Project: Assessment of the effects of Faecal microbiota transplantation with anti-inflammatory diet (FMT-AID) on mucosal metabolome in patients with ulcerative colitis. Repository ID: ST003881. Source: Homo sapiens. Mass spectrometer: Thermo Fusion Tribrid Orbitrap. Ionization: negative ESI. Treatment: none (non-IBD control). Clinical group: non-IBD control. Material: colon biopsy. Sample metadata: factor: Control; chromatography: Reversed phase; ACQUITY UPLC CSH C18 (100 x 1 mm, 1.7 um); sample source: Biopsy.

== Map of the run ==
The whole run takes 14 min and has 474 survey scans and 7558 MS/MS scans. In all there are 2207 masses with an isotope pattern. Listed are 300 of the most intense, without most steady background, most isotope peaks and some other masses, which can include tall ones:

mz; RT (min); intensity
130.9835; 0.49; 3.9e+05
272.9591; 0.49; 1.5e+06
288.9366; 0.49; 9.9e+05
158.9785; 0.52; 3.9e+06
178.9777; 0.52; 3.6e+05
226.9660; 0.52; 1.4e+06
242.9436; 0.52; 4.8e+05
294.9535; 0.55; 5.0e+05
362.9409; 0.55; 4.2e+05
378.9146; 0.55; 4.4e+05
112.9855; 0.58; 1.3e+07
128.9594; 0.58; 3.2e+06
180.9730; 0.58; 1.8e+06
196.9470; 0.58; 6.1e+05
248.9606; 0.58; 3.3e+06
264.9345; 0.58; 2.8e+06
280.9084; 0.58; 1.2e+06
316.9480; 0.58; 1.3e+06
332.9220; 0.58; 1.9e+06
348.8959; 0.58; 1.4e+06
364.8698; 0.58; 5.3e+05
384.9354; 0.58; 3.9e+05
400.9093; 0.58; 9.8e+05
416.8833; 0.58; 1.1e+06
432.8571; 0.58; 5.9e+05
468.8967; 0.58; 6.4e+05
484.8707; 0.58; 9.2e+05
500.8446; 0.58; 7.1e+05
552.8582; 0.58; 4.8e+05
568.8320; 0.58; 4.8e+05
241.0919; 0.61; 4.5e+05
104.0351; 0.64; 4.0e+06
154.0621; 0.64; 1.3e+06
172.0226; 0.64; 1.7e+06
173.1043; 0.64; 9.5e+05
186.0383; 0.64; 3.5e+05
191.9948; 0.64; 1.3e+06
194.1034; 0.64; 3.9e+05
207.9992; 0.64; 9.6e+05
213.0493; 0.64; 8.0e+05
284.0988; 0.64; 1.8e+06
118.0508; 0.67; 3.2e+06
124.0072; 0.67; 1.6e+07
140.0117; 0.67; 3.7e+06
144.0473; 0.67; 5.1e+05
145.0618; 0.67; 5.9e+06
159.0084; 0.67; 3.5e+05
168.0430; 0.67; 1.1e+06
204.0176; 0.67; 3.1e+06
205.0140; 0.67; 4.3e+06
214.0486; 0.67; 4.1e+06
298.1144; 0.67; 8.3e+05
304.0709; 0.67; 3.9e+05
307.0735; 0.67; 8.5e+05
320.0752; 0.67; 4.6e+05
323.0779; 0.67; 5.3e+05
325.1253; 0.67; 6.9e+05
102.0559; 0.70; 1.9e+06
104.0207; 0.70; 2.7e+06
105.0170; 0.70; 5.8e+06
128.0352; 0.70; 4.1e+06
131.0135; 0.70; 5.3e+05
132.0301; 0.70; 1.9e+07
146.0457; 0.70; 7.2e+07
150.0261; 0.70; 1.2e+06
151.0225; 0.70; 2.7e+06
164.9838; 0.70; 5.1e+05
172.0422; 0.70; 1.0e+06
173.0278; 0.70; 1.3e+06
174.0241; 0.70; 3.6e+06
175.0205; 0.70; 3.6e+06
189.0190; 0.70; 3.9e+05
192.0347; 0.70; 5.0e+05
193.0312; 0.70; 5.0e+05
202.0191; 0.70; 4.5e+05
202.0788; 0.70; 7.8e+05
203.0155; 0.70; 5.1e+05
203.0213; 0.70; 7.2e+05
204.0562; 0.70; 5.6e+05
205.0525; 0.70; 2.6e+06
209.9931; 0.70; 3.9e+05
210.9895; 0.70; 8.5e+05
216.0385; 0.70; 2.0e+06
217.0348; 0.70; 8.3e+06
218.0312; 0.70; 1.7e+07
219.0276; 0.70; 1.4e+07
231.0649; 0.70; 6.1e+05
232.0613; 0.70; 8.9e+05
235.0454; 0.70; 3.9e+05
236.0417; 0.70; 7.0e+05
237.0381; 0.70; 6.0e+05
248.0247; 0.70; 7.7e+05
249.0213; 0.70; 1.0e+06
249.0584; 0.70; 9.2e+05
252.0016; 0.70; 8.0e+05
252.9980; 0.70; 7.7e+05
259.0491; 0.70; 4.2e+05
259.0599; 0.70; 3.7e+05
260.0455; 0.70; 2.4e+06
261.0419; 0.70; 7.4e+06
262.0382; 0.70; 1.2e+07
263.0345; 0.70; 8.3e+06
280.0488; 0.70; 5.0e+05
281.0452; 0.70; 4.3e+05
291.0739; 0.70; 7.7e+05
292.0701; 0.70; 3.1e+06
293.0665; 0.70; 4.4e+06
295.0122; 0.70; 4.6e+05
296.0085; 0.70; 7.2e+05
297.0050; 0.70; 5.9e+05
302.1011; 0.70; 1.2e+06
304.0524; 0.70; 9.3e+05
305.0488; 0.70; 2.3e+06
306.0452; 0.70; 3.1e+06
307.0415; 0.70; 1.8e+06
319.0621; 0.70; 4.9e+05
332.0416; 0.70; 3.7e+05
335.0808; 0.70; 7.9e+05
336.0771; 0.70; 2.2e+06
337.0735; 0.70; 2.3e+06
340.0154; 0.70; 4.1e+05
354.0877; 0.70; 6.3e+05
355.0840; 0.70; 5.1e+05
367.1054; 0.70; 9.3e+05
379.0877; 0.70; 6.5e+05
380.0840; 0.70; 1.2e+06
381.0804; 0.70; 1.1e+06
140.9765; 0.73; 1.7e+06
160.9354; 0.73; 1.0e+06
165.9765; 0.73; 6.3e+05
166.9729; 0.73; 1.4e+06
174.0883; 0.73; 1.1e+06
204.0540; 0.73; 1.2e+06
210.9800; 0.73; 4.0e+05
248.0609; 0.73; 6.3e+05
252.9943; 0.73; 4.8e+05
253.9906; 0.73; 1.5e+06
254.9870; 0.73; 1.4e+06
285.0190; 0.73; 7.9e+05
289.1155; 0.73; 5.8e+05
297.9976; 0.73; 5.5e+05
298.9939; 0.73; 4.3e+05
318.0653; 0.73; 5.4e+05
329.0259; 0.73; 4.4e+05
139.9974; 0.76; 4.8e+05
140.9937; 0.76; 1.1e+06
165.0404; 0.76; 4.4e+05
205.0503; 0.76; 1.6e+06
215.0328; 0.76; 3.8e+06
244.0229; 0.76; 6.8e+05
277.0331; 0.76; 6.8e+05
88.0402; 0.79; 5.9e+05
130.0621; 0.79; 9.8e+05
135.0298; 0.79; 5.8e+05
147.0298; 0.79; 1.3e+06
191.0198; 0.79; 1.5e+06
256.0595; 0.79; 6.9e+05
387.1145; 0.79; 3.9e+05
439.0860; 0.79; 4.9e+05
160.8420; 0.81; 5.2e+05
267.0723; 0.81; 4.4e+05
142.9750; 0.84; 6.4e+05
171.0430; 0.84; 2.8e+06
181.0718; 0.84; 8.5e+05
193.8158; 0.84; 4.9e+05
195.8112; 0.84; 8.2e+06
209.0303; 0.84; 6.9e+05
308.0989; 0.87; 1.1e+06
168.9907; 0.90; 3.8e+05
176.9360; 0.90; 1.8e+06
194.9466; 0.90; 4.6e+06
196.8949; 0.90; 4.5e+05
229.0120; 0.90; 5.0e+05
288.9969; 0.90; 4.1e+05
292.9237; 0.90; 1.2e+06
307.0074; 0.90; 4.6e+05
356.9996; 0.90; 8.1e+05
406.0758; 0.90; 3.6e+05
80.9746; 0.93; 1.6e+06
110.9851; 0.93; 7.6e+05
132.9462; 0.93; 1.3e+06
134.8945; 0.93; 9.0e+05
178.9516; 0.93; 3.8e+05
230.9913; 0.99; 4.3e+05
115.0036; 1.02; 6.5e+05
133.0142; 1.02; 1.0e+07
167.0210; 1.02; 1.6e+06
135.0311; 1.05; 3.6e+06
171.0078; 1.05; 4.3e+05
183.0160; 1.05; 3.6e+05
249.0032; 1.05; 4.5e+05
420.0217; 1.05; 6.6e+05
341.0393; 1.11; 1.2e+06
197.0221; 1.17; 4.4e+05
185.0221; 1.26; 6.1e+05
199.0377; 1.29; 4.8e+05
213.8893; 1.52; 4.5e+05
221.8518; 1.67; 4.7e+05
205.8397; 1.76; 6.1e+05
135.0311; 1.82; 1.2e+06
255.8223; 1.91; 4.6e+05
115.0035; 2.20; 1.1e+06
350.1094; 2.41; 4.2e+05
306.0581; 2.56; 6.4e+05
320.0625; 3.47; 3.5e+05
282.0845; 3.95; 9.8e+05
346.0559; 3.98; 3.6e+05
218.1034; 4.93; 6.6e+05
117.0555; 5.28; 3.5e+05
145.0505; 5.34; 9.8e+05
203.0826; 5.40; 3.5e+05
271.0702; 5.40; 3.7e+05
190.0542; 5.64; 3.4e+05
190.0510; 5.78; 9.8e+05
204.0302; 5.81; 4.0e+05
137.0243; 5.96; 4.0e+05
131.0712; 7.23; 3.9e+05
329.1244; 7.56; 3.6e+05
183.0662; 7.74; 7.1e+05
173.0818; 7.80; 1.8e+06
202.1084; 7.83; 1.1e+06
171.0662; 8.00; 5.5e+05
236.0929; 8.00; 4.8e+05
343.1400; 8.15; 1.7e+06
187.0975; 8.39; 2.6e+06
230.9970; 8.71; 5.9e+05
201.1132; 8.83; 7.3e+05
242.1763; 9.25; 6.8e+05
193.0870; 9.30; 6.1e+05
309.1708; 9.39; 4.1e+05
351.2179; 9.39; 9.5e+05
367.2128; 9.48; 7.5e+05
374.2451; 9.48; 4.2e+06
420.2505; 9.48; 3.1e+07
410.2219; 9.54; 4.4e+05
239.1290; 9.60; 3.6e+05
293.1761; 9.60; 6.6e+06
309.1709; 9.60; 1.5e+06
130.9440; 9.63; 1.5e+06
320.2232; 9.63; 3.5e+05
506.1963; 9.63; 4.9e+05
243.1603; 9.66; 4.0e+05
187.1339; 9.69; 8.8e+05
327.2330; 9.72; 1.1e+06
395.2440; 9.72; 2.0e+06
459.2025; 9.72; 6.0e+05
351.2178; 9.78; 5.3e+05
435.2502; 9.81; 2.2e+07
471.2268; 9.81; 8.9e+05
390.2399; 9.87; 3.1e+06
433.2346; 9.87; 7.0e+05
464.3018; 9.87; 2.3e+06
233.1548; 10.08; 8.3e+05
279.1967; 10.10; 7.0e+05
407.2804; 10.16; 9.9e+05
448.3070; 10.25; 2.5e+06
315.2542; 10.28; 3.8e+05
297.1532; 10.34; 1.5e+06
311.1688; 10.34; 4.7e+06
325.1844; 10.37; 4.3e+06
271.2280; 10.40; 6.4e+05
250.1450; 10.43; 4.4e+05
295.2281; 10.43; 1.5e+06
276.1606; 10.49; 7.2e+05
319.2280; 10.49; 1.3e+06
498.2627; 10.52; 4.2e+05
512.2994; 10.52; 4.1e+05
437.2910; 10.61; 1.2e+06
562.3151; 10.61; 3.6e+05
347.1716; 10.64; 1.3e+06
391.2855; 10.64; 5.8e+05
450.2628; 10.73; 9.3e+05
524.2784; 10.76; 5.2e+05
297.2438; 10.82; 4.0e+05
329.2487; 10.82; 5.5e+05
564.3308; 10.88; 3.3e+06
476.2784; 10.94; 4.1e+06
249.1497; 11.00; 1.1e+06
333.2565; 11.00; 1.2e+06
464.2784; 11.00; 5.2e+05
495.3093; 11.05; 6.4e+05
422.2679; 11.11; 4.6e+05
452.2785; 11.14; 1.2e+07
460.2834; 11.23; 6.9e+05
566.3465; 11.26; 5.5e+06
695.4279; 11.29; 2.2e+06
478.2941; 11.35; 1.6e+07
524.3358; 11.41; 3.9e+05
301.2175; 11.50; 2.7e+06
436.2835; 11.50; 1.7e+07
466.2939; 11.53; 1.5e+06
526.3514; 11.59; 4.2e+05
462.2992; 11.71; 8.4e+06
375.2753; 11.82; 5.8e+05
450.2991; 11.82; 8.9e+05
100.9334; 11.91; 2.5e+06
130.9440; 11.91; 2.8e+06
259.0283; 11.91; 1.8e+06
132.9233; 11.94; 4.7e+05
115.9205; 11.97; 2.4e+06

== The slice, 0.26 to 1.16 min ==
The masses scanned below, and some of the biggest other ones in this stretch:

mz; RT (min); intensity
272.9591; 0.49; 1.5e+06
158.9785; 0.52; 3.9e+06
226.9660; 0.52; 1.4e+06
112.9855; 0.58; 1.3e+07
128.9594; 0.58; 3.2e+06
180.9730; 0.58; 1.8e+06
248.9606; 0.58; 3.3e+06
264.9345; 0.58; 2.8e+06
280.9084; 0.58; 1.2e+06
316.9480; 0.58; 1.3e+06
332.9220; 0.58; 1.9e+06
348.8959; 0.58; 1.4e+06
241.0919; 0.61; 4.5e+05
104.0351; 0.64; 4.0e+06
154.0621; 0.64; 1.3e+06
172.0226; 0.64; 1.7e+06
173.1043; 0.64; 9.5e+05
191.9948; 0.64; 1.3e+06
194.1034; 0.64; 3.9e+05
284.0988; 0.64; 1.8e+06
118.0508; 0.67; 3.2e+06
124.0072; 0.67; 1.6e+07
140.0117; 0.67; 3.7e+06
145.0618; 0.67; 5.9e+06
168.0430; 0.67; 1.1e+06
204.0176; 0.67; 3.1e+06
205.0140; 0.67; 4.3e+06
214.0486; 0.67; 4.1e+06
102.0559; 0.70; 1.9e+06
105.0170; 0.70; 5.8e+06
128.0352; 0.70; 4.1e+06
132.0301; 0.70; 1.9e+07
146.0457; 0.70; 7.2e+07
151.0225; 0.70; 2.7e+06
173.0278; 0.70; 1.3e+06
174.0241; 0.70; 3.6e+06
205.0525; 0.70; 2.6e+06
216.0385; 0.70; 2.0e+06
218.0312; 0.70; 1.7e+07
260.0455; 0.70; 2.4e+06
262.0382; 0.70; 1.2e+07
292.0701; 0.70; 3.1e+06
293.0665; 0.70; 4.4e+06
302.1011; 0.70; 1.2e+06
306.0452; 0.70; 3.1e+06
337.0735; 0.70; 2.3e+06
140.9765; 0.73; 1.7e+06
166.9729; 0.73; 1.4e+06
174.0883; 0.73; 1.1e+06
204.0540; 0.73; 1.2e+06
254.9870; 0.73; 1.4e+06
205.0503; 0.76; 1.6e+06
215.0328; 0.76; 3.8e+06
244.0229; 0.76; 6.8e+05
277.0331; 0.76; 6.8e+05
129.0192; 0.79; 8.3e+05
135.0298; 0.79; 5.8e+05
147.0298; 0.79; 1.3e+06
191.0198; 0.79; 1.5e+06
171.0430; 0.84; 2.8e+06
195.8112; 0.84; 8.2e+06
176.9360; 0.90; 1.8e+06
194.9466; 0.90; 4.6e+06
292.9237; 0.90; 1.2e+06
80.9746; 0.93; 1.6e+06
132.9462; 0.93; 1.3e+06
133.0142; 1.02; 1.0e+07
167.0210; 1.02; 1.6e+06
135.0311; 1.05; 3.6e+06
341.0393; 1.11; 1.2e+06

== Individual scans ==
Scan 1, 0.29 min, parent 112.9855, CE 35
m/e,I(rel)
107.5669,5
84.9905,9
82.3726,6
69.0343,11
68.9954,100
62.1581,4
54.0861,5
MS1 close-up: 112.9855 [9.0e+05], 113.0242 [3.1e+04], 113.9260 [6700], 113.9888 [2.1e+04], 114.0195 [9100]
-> Likely Trifluoroacetic acid, O=C(O)C(F)(F)F (C2HF3O2, [M-H]-). (p = 0.81). Class: Carboxylic acids and derivatives.
Annotated peaks: 68.9954 CF3-; 84.9905 CF3O-
Chance of each structure for C2HF3O2 [M-H]-: Trifluoroacetic acid, O=C(O)C(F)(F)F 0.81; something else 0.19

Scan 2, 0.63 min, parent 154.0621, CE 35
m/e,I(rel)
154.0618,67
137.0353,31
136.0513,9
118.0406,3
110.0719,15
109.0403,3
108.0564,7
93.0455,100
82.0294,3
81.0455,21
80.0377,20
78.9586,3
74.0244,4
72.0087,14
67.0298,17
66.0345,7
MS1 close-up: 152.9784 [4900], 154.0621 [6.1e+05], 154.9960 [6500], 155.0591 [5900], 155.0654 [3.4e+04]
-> Level 2: histidine | C6H9N3O2 | [M-H]- | NC(Cc1cnc[nH]1)C(=O)O. Belongs to Carboxylic acids and derivatives.
Annotated peaks: 66.0345 C4H4N-; 67.0298 C3H3N2-; 72.0087 C2H2NO2-; 74.0244 C2H4NO2- glycinate; 80.0377 C4H4N2-•; 81.0455 C4H5N2- from *Cc1cnc[nH]1; 93.0455 C5H5N2-; 108.0564 C5H6N3-; 109.0403 C5H5N2O-; 110.0719 C5H8N3-; 118.0406 C6H4N3-; 136.0513 C6H6N3O-; 137.0353 C6H5N2O2-; 154.0618 precursor

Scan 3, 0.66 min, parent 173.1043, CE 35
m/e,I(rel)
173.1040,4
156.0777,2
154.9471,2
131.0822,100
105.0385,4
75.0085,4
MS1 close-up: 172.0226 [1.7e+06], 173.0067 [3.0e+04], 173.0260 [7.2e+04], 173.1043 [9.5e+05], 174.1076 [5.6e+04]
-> Ion formula C6H13N4O2-; adduct and structure open. (p = 1.00). Class: Carboxylic acids and derivatives.
Annotated peaks: 131.0822 C5H11N2O2-; 173.1040 precursor

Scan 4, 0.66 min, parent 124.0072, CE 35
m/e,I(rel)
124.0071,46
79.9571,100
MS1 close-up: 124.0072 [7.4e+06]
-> Taurine, NCCS(=O)(=O)O; C2H7NO3S, [M-H]-. No standard was run. (p = 0.94). Class: Organic sulfonic acids and derivatives.
Chance of each structure for C2H7NO3S [M-H]-: Taurine, NCCS(=O)(=O)O 0.94; something else 0.06

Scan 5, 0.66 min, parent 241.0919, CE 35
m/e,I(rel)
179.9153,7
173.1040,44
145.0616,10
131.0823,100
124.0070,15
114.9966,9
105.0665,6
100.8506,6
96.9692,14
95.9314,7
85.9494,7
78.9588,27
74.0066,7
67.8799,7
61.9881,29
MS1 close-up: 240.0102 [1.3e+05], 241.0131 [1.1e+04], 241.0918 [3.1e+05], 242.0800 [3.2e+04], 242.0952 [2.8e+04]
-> Ion formula C7H14N4NaO4-; adduct and structure open. (p = 0.96). Class: Carboxylic acids and derivatives. This ion alone may not settle the call.
Annotated peaks: 105.0665 C3H9N2O2-; 131.0823 C5H11N2O2-; 145.0616 C5H9N2O3-; 173.1040 C6H13N4O2-

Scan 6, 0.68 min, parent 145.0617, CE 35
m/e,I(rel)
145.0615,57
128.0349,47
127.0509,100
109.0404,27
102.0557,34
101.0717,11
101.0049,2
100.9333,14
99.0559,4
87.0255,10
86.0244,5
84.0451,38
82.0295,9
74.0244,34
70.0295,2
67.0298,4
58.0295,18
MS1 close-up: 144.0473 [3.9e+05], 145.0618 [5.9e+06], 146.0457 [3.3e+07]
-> Putatively Glutamine (C5H10N2O3, [M-H]-): OC(=O)C(N)CCC(N)=O The spectrum does not separate it from Ala-gly (CC(N)C(=O)NCC(=O)O). (Organic acids and derivatives / Carboxylic acids and derivatives).
Annotated peaks: 58.0295 C2H4NO-; 67.0298 C3H3N2-; 70.0295 C3H4NO-; 74.0244 C2H4NO2-; 82.0295 C4H4NO-; 84.0451 C4H6NO-; 86.0244 C3H4NO2-; 99.0559 C4H7N2O-; 101.0717 C4H9N2O-; 102.0557 C4H8NO2-; 109.0404 C5H5N2O-; 127.0509 C5H7N2O2-; 128.0349 C5H6NO3-; 145.0615 precursor

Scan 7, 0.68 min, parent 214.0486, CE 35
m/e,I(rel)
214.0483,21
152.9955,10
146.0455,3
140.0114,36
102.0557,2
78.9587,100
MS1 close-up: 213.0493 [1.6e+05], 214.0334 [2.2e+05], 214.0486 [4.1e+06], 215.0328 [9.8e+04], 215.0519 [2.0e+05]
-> Ion formula C5H13NO6P-; adduct and structure open. (p = 1.00). Class: Glycerophospholipids.
Annotated peaks: 78.9587 O3P-; 140.0114 C2H7NO4P-; 152.9955 C3H6O5P-; 214.0483 precursor

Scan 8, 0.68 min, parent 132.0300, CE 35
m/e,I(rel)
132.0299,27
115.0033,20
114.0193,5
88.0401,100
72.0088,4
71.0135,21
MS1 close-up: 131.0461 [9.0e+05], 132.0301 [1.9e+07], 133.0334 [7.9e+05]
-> Aspartic acid, NC(CC(=O)O)C(=O)O; C4H7NO4, [M-H]-. No standard was run. (p = 0.97). Class: Carboxylic acids and derivatives.
Annotated peaks: 71.0135 C3H3O2-; 88.0401 C3H6NO2-; 114.0193 C4H4NO3-; 115.0033 C4H3O4-; 132.0299 precursor
Chance of each structure for C4H7NO4 [M-H]-: Aspartic acid, NC(CC(=O)O)C(=O)O 0.97; something else 0.03

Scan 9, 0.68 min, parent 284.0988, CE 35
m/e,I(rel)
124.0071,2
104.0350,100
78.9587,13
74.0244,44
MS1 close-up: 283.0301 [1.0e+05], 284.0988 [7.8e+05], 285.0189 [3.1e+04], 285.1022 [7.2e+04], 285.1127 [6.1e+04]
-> Ion formula probably C9H18NO9-. (p = 0.60).
Annotated peaks: 74.0244 C2H4NO2-; 104.0350 C3H6NO3-

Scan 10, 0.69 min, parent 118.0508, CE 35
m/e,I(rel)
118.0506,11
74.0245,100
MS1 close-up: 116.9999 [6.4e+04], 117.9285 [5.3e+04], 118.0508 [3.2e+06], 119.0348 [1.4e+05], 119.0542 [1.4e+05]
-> Likely threonine, CC(O)C(N)C(=O)O (C4H9NO3, [M-H]-). (p = 0.89). Class: Carboxylic acids and derivatives.
Annotated peaks: 74.0245 C2H4NO2- glycinate; 118.0506 precursor
Chance of each structure for C4H9NO3 [M-H]-: threonine, CC(O)C(N)C(=O)O 0.89; something else 0.11

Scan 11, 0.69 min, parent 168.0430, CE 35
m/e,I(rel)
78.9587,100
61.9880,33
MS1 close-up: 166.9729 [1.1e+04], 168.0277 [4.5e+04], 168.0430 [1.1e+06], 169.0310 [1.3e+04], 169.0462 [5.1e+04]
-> Ion formula C4H11NO4P-; adduct and structure open. (p = 1.00). Class: Organic phosphoric acids and derivatives.
Annotated peaks: 78.9587 O3P-

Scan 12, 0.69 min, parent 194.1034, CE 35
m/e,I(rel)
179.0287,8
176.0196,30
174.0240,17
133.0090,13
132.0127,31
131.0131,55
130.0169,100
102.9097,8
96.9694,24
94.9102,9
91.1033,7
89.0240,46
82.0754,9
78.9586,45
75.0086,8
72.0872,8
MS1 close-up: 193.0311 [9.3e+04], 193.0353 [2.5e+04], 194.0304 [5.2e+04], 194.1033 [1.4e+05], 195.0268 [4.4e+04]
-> No formula scored well. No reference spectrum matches.

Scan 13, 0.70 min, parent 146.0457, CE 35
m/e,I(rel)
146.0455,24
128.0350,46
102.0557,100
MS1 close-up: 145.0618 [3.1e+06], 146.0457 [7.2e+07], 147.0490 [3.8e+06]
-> Ion formula C5H8NO4-; adduct and structure open. (p = 1.00). Class: Carboxylic acids and derivatives.
Annotated peaks: 102.0557 C4H8NO2-; 128.0350 C5H6NO3-; 146.0455 precursor

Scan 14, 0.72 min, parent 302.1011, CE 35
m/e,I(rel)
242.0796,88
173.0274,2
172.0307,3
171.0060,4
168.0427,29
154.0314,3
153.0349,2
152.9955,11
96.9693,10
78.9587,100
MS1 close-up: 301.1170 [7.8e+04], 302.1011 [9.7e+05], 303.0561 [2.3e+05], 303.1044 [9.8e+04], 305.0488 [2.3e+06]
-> Ion formula C9H21NO8P-; adduct and structure open. (p = 1.00). Class: Organic phosphoric acids and derivatives.
Annotated peaks: 78.9587 O3P-; 96.9693 H2O4P-; 152.9955 C3H6O5P-; 168.0427 C4H11NO4P-; 242.0796 C7H17NO6P-
Chance of each structure: Glycero-3-phosphocholine, C[N+](C)(C)CCOP(=O)([O-])OCC(O)CO as [M+HCOO]- 0.28; CN(C)CCOP(=O)(O)OCC(O)CO as [M+CH3COO]- 0.09; beta-glycerylphosphocholine, C[N+](C)(C)CCOP(=O)([O-])OC(CO)CO as [M+HCOO]- 0.05; something else 0.58

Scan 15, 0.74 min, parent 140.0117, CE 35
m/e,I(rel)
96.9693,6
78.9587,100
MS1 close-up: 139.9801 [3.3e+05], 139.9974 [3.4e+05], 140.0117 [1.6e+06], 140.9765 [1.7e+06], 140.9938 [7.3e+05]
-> Appears at about the same time as scan 7, whose fragments include this mass, so it may be a piece formed before the scan. Without that clue: Ion formula C2H7NO4P-; adduct and structure open. (p = 0.99). Class: Organic phosphoric acids and derivatives. Possibly formed in the source.
Annotated peaks: 78.9587 O3P-; 96.9693 H2O4P-

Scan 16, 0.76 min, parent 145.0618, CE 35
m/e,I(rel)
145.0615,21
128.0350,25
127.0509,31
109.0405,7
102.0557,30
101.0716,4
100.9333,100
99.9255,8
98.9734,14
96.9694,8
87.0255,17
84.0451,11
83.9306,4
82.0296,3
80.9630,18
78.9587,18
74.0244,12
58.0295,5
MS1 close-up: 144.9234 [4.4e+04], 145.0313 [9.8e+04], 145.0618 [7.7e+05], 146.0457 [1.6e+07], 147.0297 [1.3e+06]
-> Ion formula C5H9N2O3-; adduct and structure open. Some main peaks are unassigned, so the spectrum may be mixed.

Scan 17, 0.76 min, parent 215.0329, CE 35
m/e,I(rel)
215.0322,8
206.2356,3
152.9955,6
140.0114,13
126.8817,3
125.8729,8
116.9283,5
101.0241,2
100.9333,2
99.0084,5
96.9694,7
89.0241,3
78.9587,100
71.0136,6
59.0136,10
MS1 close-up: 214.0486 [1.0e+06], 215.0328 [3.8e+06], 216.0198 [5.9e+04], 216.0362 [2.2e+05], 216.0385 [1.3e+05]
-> Ion C5H12O7P-, likely [M-H]- of C5H13O7P; structure open. (p = 0.96).
Annotated peaks: 59.0136 C2H3O2-; 71.0136 C3H3O2-; 78.9587 O3P-; 96.9694 H2O4P-; 99.0084 C4H3O3-; 152.9955 C3H6O5P-; 215.0322 precursor

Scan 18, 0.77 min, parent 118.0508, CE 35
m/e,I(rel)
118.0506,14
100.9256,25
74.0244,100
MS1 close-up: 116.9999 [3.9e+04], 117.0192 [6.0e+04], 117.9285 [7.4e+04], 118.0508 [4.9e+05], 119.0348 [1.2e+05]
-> Likely threonine, CC(O)C(N)C(=O)O (C4H9NO3, [M-H]-). (p = 0.80).
Annotated peaks: 74.0244 C2H4NO2- glycinate; 118.0506 precursor
Chance of each structure for C4H9NO3 [M-H]-: threonine, CC(O)C(N)C(=O)O 0.80; something else 0.20

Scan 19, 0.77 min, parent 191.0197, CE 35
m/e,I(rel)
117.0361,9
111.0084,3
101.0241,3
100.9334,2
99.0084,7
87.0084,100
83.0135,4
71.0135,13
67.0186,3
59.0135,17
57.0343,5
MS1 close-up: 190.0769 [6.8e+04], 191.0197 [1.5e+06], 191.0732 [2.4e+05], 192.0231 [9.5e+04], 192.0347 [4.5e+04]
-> Ion C6H7O7-, likely [M-H]- of C6H8O7; structure open. (p = 0.98).
Annotated peaks: 57.0343 C3H5O-; 59.0135 C2H3O2-; 71.0135 C3H3O2-; 87.0084 C3H3O3-; 99.0084 C4H3O3-
Chance of each structure for C6H8O7 [M-H]-: O=C(O)C(=O)C(=O)C(O)C(O)CO 0.38; something else 0.62

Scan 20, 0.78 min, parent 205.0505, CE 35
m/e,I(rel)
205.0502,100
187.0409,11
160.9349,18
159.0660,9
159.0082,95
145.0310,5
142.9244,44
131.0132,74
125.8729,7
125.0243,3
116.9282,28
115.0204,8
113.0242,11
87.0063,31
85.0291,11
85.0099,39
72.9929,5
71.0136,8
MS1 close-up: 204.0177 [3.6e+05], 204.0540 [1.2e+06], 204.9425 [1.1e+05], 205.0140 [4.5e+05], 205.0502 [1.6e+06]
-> Ion formula probably C11H9O4-. A better scan would help confirm this. (p = 0.76).
Annotated peaks: 71.0136 C3H3O2-; 72.9929 C2HO3-; 85.0291 C4H5O2-; 113.0242 C5H5O3-; 205.0502 precursor

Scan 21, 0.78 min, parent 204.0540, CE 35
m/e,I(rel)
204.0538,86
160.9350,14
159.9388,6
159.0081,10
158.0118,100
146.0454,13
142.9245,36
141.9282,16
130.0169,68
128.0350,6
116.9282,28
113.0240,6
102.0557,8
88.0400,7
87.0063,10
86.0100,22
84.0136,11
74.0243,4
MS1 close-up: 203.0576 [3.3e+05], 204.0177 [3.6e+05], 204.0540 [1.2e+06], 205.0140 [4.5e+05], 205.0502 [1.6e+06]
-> Losses from the precursor: C2H6O to 158.0118. No formula scored well. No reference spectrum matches.

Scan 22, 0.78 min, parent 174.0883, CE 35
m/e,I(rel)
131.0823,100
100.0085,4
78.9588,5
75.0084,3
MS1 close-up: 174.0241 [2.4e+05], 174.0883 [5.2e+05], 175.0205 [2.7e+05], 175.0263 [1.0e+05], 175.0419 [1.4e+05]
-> Likely Citrulline, NC(=O)NCCCC(N)C(=O)O (C6H13N3O3, [M-H]-). (p = 0.75). Class: Carboxylic acids and derivatives.
Annotated peaks: 131.0823 C5H11N2O2-
Chance of each structure for C6H13N3O3 [M-H]-: Citrulline, NC(=O)NCCCC(N)C(=O)O 0.75; something else 0.25

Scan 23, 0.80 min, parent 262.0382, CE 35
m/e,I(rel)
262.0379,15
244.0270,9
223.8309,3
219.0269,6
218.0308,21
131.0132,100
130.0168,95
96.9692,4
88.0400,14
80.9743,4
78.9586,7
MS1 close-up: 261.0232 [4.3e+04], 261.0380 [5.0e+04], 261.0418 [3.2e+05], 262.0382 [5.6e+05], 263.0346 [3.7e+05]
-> Likely metal adduct ion. (p = 0.60)

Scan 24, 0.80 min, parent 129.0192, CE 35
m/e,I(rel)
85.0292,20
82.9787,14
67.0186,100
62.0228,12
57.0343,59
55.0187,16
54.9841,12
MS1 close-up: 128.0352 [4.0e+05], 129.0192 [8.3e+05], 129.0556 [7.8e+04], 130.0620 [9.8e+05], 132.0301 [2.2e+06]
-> Ion formula C5H5O4-; adduct and structure open. (p = 1.00).
Annotated peaks: 55.0187 C3H3O-; 57.0343 C3H5O-; 67.0186 C4H3O-; 85.0292 C4H5O2-

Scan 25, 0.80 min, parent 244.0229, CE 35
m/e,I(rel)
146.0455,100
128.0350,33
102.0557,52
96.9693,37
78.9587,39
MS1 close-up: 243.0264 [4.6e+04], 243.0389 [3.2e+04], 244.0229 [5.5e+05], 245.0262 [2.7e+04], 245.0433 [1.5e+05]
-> Ion formula probably C5H11NO8P-. (p = 0.72). Class: Carboxylic acids and derivatives.
Annotated peaks: 78.9587 O3P-; 96.9693 H2O4P-; 102.0557 C4H8NO2-; 128.0350 C5H6NO3-; 146.0455 C5H8NO4-

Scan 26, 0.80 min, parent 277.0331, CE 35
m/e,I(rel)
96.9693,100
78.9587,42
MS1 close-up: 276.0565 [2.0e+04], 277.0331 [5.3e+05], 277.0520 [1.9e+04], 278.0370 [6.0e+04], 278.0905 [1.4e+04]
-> Ion C6H14O10P-, likely [M-H]- of C6H15O10P; structure open. (p = 0.98). Class: Organic phosphoric acids and derivatives.
Annotated peaks: 78.9587 O3P-; 96.9693 H2O4P-
Chance of each structure: O=P(O)(O)OC(O)C(O)C(O)C(O)C(O)CO as [M-H]- 0.29; Xylitol 5-phosphate, O=P(O)(O)OCC(O)C(O)C(O)CO as [M+HCOO]- 0.16; O=P(O)(O)OCC(O)C(O)C(O)C(O)C(O)O as [M-H]- (in silico) 0.03; something else 0.52

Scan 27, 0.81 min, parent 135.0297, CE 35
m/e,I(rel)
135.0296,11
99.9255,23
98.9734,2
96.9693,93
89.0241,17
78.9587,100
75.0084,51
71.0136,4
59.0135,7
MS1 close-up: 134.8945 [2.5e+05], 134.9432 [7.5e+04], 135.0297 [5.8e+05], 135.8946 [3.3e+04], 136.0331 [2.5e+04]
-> Ion formula probably C4H7O5-. Possibly formed in the source. Some main peaks are unassigned, so the spectrum may be mixed.

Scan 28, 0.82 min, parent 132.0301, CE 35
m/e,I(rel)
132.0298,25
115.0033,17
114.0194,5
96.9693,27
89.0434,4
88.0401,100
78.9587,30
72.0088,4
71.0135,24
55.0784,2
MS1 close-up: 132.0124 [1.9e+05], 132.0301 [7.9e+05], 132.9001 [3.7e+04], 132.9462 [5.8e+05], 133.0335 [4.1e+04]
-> Tentatively Aspartic acid, NC(CC(=O)O)C(=O)O (C4H7NO4, [M-H]-). (p = 0.65). Class: Carboxylic acids and derivatives.
Annotated peaks: 71.0135 C3H3O2-; 72.0088 C2H2NO2-; 88.0401 C3H6NO2-; 114.0194 C4H4NO3-; 115.0033 C4H3O4-; 132.0298 precursor
Chance of each structure for C4H7NO4 [M-H]-: Aspartic acid, NC(CC(=O)O)C(=O)O 0.65; something else 0.35

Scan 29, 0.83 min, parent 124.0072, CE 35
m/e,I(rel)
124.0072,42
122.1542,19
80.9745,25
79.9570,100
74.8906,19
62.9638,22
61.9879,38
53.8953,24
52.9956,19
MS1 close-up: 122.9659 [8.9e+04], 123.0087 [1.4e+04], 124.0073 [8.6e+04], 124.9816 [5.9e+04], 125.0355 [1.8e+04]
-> Likely inorganic or metal-containing ion. (p = 0.65)

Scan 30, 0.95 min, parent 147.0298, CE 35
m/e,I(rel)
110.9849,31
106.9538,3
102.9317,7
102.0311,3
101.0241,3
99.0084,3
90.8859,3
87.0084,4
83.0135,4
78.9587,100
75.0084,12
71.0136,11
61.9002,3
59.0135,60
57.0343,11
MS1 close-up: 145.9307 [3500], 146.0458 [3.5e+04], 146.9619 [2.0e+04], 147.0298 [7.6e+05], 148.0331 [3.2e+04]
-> Ion formula C5H7O5-; adduct and structure open. Some main peaks are unassigned, so the spectrum may be mixed.

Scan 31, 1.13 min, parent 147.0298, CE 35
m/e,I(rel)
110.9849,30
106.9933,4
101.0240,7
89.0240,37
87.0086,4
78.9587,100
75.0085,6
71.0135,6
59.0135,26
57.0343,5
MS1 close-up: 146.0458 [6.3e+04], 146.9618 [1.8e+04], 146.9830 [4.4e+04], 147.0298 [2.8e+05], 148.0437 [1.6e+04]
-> Ion formula C5H7O5-; adduct and structure open. Some main peaks are unassigned, so the spectrum may be mixed.

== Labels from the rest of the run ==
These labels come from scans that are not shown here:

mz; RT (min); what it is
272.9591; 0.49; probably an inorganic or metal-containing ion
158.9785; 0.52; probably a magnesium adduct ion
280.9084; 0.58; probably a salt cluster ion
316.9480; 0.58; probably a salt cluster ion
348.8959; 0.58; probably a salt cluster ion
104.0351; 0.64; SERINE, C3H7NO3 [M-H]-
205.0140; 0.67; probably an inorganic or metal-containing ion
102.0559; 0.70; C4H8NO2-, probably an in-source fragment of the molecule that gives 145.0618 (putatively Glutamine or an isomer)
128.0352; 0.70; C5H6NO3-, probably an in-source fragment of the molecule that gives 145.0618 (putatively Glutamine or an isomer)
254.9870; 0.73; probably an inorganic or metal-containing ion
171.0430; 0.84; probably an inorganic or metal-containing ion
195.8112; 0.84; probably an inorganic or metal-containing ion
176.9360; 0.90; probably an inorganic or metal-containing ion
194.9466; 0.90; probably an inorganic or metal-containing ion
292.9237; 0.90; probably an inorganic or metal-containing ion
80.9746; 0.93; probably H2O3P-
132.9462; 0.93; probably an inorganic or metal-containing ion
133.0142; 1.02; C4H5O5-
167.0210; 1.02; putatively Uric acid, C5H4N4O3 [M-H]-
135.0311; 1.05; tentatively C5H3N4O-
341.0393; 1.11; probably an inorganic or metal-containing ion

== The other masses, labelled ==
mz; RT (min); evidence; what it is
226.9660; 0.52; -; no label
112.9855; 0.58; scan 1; likely Trifluoroacetic acid, C2HF3O2 [M-H]-, usually a lab contaminant
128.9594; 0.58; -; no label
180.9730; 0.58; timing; probably [M-H+HCOONa]- of the molecule that gives 112.9855 (likely Trifluoroacetic acid), usually a lab contaminant
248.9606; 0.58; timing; probably [2M+Na-2H]- of the molecule that gives 112.9855 (likely Trifluoroacetic acid), usually a lab contaminant
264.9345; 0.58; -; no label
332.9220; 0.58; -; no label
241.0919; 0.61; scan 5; probably C7H14N4NaO4-
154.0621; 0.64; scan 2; putatively histidine, C6H9N3O2 [M-H]-
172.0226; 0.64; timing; probably [M-H+HCOONa]- of the molecule that gives 104.0351 (SERINE)
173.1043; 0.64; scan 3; C6H13N4O2-
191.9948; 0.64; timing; probably [M-H+HCOONa]- of the molecule that gives 124.0072 (Taurine)
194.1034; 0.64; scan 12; no label
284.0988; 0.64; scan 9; tentatively C9H18NO9-
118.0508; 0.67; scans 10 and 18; likely threonine, C4H9NO3 [M-H]-
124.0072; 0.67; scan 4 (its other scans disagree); Taurine, C2H7NO3S [M-H]-
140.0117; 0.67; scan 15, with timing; C2H7NO4P-, probably an in-source fragment of the molecule that gives 214.0486 (C5H13NO6P-)
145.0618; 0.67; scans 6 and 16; putatively Glutamine or an isomer, C5H10N2O3 [M-H]-
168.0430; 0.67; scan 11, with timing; C4H11NO4P-, probably an in-source fragment of the molecule that gives 302.1011 (C9H21NO8P-)
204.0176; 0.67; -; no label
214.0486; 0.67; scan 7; C5H13NO6P-
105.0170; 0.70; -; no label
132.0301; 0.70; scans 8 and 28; Aspartic acid, C4H7NO4 [M-H]-
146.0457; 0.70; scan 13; C5H8NO4-
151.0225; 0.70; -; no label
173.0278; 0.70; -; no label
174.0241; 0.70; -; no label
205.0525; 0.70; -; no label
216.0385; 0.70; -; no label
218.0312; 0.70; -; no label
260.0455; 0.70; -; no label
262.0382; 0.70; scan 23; probably a metal adduct ion
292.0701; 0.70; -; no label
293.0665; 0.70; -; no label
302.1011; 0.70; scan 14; C9H21NO8P-
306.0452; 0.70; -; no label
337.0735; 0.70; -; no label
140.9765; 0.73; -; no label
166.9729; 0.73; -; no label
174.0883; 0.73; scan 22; likely Citrulline, C6H13N3O3 [M-H]-
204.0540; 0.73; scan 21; no label
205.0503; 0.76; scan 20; tentatively C11H9O4-
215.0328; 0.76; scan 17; probably C5H13O7P [M-H]-
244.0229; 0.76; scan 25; tentatively C5H11NO8P-
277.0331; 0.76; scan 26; probably C6H15O10P [M-H]-
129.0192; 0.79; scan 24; C5H5O4-
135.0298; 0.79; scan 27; tentatively C4H7O5- (the spectrum may be mixed)
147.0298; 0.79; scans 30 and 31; probably C5H7O5- (the spectrum may be mixed)
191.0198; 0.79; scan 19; probably C6H8O7 [M-H]-

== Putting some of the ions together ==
- At 0.58 min, 3 masses probably come from one molecule, likely Trifluoroacetic acid (C2HF3O2), usually a lab contaminant: 112.9855 [M-H]-, 180.9730 [M-H+HCOONa]- and 248.9606 [2M+Na-2H]-.
- At 0.64 min, 2 masses probably come from one molecule, SERINE (C3H7NO3): 104.0351 [M-H]- and 172.0226 [M-H+HCOONa]-.
- At 0.67 min, 2 masses probably come from one molecule, Taurine (C2H7NO3S): 124.0072 [M-H]- and 191.9948 [M-H+HCOONa]-.
- At 0.67 min, 3 masses probably come from one molecule, putatively Glutamine or an isomer (C5H10N2O3): 145.0618 [M-H]-, 102.0559 fragment and 128.0352 fragment.